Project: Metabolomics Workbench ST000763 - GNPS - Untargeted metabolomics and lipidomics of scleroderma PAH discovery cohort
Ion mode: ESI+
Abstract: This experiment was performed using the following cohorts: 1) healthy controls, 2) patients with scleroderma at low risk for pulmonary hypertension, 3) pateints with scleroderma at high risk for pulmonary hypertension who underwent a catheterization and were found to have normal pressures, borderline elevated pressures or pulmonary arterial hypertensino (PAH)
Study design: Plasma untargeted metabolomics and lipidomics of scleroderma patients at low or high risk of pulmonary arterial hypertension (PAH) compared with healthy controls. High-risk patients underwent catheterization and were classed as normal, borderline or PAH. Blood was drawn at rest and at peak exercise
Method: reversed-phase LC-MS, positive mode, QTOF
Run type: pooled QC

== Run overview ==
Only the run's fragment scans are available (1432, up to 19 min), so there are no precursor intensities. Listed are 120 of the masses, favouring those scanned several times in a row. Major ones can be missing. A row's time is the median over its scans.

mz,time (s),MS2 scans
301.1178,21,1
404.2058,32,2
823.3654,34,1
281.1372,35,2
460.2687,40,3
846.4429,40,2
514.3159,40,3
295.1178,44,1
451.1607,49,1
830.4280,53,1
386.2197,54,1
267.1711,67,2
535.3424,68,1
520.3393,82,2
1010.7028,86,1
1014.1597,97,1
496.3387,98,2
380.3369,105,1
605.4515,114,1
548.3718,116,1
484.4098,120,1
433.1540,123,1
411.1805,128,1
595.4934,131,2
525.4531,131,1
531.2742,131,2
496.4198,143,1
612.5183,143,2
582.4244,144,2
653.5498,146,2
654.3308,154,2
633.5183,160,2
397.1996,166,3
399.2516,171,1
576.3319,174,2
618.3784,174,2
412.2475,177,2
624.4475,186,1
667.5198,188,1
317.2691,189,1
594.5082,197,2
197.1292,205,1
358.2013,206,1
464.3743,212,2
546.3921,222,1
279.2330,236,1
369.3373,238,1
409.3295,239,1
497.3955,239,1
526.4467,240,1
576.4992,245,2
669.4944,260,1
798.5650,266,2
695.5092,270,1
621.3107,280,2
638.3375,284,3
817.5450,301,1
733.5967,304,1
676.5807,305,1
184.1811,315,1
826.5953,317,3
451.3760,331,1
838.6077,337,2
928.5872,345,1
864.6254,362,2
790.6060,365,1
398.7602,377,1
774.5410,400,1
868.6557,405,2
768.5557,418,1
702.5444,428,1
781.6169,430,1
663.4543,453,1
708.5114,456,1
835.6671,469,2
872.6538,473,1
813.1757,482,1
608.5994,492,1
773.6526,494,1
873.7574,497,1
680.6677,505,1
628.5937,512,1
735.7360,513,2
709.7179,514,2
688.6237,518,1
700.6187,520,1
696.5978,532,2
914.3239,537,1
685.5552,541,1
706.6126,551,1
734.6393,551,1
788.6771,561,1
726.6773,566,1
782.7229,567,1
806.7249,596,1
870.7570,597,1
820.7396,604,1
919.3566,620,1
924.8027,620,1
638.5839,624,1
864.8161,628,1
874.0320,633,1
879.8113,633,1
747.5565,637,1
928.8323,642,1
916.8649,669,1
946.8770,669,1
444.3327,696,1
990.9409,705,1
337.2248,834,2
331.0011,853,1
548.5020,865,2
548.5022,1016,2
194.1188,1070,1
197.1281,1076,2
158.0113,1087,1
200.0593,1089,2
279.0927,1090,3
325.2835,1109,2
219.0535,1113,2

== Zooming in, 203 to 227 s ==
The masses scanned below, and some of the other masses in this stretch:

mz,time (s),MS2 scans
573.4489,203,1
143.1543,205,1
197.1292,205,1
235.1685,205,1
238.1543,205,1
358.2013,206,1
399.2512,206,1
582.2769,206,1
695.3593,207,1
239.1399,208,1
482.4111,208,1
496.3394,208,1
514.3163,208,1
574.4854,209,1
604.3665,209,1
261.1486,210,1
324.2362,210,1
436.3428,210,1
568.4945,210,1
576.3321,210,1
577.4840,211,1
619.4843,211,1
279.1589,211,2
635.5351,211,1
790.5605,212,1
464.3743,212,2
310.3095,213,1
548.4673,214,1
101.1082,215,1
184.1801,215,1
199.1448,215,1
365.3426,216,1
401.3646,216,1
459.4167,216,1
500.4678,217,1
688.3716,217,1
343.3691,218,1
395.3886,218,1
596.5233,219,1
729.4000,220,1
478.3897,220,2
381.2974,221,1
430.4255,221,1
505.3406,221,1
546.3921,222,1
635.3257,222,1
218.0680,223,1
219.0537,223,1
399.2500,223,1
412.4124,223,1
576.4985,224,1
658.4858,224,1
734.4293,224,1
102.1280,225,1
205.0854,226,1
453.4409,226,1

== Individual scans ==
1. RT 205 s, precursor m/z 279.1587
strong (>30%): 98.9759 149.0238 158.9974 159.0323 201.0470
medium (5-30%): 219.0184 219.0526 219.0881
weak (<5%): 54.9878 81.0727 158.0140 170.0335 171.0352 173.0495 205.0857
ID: Probably not a sample metabolite as such: calcium adduct ion, CaC10H27N2O4+. (p = 0.73)

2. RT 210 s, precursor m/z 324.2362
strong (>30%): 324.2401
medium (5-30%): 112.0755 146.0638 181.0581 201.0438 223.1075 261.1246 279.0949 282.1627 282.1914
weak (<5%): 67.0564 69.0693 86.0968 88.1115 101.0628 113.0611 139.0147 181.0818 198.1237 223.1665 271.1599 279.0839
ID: Low-mass fragments fit 86.0968 C5H12N+, 69.0693 C5H9+.

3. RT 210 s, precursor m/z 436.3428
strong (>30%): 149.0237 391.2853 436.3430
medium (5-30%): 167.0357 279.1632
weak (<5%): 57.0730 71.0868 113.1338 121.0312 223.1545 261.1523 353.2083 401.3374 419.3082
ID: Ion C26H46NO4+, likely [M+NH4]+ of C26H42O4; structure open. This scan alone may not settle the call. (p = 0.74).
Annotated peaks:
m/z 113.1338 C8H17+
m/z 149.0237 C8H5O3+
m/z 391.2853 C24H39O4+ (loss of C2H7N)
m/z 436.3430 C26H46NO4+ (precursor)

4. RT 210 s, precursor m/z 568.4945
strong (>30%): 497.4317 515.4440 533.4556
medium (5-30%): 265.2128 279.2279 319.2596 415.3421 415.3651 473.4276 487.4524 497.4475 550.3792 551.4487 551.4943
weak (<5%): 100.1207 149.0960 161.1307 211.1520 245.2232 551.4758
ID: Ion formula C34H66NO5+; adduct and structure open. This scan alone may not settle the call.

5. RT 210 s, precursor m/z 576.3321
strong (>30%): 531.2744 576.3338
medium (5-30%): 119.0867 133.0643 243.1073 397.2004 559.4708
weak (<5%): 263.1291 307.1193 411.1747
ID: Mass differences fit C2H7N to 531.2744. Low-mass fragments fit 119.0867 C9H11+. Formula candidates: C28H51NO9P+, score 0.18.

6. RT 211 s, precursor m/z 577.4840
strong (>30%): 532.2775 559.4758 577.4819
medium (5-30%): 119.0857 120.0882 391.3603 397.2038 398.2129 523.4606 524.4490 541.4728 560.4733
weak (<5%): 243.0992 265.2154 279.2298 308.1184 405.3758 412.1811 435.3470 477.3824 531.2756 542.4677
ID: Ion formula probably C36H65O5+. This scan alone may not settle the call.

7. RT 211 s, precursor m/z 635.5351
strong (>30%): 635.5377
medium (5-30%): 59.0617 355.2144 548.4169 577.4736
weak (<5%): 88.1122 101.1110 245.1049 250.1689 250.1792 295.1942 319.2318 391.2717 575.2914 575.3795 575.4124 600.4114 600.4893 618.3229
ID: Ion formula probably C38H71N2O5+. Another ion of the same compound would help confirm this.

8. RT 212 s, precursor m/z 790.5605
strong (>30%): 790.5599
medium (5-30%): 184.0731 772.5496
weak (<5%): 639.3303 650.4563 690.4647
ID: Ion formula probably C42H81NO10P+. (p = 0.90). Likely class: Glycerophospholipids.
Annotated peaks:
m/z 184.0731 C5H15NO4P+
m/z 772.5496 C42H79NO9P+ (loss of H2O)
m/z 790.5599 C42H81NO10P+ (precursor)

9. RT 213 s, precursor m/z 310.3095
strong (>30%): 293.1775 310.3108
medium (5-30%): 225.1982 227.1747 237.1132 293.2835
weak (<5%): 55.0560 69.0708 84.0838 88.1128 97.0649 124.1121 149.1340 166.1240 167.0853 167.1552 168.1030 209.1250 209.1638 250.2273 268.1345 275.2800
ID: Ion formula probably C20H40NO+. This scan alone may not settle the call.

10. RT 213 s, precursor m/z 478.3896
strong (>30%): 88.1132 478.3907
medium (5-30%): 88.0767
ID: Ion formula probably C29H52NO4+. (p = 0.87).
Annotated peaks:
m/z 88.0767 C4H10NO+
m/z 88.1132 C5H14N+
m/z 478.3907 C29H52NO4+ (precursor)

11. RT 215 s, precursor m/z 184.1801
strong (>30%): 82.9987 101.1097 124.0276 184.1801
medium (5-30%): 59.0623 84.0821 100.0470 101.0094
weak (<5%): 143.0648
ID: Ion formula probably C10H22N3+. The call may need more than this one scan.

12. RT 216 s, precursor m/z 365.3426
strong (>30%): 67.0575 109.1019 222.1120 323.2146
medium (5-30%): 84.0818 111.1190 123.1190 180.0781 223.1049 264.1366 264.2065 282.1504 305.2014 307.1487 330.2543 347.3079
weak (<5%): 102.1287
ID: Low-mass fragments fit 109.1019 C8H13+, 84.0818 C5H10N+.

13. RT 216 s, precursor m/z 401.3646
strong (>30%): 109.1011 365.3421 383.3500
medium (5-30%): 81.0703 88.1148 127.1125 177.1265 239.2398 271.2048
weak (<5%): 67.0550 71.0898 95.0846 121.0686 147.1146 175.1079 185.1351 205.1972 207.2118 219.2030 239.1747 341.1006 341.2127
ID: Low-mass fragments fit 127.1125 C8H15O+, 109.1011 C8H13+, 81.0703 C6H9+.

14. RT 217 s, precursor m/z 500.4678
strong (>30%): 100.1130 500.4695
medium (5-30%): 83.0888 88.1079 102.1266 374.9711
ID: Low-mass fragments fit 100.1130 C6H14N+. Formula candidates: C30H62NO4+, score 0.38.

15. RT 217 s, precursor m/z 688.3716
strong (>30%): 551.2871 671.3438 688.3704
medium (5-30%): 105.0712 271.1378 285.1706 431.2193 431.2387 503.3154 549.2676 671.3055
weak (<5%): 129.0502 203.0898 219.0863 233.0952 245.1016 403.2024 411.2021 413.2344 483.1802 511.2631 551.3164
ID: Mass differences fit NH3 to 671.3438. Formula candidates: C41H49F3N3O3+, score 0.10.

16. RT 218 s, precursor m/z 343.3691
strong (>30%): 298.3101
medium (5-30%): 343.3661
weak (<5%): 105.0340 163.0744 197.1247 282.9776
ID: Formula candidates: C21H47N2O+, score 0.40.

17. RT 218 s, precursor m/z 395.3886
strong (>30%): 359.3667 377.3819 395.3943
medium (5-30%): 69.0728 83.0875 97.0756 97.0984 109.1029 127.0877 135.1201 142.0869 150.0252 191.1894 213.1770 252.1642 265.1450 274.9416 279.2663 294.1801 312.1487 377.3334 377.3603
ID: Ion formula probably C26H51O2+.

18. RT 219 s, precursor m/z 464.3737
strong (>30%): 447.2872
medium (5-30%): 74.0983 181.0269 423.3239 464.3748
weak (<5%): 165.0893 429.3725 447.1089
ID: Ion formula probably C28H50NO4+. This scan alone may not settle the call. Much of the strong signal is not assigned to this ion.

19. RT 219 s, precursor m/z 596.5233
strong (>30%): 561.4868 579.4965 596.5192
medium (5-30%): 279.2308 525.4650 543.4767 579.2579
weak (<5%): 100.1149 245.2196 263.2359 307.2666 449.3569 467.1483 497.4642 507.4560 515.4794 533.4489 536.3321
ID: Ion formula probably C36H70NO5+. (p = 0.76).
Annotated peaks:
m/z 525.4650 C36H61O2+
m/z 543.4767 C36H63O3+ (loss of 2 H2O + NH3)
m/z 561.4868 C36H65O4+ (loss of H2O + NH3)
m/z 579.4965 C36H67O5+ (loss of NH3)

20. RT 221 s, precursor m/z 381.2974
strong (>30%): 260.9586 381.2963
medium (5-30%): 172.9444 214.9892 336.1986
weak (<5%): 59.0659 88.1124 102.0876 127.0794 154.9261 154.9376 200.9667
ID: Ion formula C21H42NaO4+; adduct and structure open. Another ion of the same compound would help confirm this.

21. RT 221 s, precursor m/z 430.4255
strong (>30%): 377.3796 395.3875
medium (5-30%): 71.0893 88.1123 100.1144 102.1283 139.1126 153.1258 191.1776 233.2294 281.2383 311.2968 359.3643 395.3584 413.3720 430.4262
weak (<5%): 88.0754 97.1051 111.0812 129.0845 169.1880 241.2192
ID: Ion C26H56NO3+, likely [M+NH4]+ of C26H52O3; structure open. (p = 0.91). Likely class: Fatty Acyls. This scan alone may not settle the call.
Annotated peaks:
m/z 139.1126 C9H15O+
m/z 377.3796 C26H49O+ (loss of 2 H2O + NH3)
m/z 395.3875 C26H51O2+ (loss of H2O + NH3)
m/z 430.4262 C26H56NO3+ (precursor)
Candidates for C26H52O3 [M+NH4]+, with the chance of each:
18-hydroxyhexacosanoic acid, CCCCCCCCC(O)CCCCCCCCCCCCCCCCC(=O)O 0.06
17-hydroxyhexacosanoic acid, CCCCCCCCCC(O)CCCCCCCCCCCCCCCC(=O)O 0.05
16-hydroxyhexacosanoic acid, CCCCCCCCCCC(O)CCCCCCCCCCCCCCC(=O)O 0.04
20-hydroxyhexacosanoic acid, CCCCCCC(O)CCCCCCCCCCCCCCCCCCC(=O)O 0.04
9-hydroxyhexacosanoic acid, CCCCCCCCCCCCCCCCCC(O)CCCCCCCC(=O)O 0.04
not listed 0.77

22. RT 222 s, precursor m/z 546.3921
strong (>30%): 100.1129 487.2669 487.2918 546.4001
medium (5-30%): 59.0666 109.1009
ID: Low-mass fragments fit 109.1009 C8H13+, 100.1129 C6H14N+.

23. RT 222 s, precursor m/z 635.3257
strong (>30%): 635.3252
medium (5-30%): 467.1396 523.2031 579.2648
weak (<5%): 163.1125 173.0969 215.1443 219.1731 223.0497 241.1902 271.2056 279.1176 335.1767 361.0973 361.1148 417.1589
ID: Mass differences fit C4H8 to 579.2648. Low-mass fragments fit 163.1125 C11H15O+.

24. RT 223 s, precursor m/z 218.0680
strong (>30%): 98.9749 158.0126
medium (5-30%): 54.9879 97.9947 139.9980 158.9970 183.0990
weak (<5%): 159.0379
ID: Probably not a sample metabolite as such: calcium adduct ion, CaC5H17NO4Na+. (p = 0.55)

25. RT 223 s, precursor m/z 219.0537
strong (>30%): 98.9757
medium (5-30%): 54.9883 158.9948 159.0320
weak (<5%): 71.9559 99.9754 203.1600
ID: Reads as metal adduct ion. (p = 0.60)

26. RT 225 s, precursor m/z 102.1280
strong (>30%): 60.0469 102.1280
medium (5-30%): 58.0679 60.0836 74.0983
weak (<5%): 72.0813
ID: Ion formula probably C6H16N+.

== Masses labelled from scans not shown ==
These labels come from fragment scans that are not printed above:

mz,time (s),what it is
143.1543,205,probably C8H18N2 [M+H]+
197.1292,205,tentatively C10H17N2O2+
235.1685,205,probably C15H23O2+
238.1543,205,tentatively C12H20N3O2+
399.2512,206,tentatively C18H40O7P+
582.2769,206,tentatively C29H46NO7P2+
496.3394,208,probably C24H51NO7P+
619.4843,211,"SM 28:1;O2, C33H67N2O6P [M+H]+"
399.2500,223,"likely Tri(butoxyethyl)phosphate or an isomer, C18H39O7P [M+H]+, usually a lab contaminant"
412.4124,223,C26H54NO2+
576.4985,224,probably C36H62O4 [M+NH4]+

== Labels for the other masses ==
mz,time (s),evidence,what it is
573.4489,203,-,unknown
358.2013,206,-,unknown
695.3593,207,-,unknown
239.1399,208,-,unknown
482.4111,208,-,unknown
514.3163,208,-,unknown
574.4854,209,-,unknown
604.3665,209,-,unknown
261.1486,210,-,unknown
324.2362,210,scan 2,unknown
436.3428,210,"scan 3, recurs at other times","probably C26H42O4 [M+NH4]+ (perhaps background, or a peak's tail)"
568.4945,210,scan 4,probably C34H66NO5+
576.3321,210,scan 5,unknown
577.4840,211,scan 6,tentatively C36H65O5+
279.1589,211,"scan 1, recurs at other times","probably a calcium adduct ion (perhaps background, or a peak's tail)"
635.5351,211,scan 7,tentatively C38H71N2O5+
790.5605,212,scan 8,tentatively C42H81NO10P+
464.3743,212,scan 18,tentatively C28H50NO4+ (the spectrum may be mixed)
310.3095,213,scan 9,tentatively C20H40NO+
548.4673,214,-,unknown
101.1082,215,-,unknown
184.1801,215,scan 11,tentatively C10H22N3+
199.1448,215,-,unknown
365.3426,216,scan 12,unknown
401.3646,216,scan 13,unknown
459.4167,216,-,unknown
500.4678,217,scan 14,unknown
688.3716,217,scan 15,unknown
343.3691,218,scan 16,unknown
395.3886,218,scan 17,tentatively C26H51O2+
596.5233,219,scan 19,tentatively C36H70NO5+
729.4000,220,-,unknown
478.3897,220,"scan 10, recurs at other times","tentatively C29H52NO4+ (perhaps background, or a peak's tail)"
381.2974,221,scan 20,probably C21H42NaO4+
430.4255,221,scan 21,probably C26H52O3 [M+NH4]+
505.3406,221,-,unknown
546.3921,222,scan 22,unknown
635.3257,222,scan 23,unknown
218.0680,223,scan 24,probably a calcium adduct ion
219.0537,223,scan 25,probably a metal adduct ion
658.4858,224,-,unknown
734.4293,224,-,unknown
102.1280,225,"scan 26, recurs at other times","tentatively C6H16N+ (perhaps background, or a peak's tail)"
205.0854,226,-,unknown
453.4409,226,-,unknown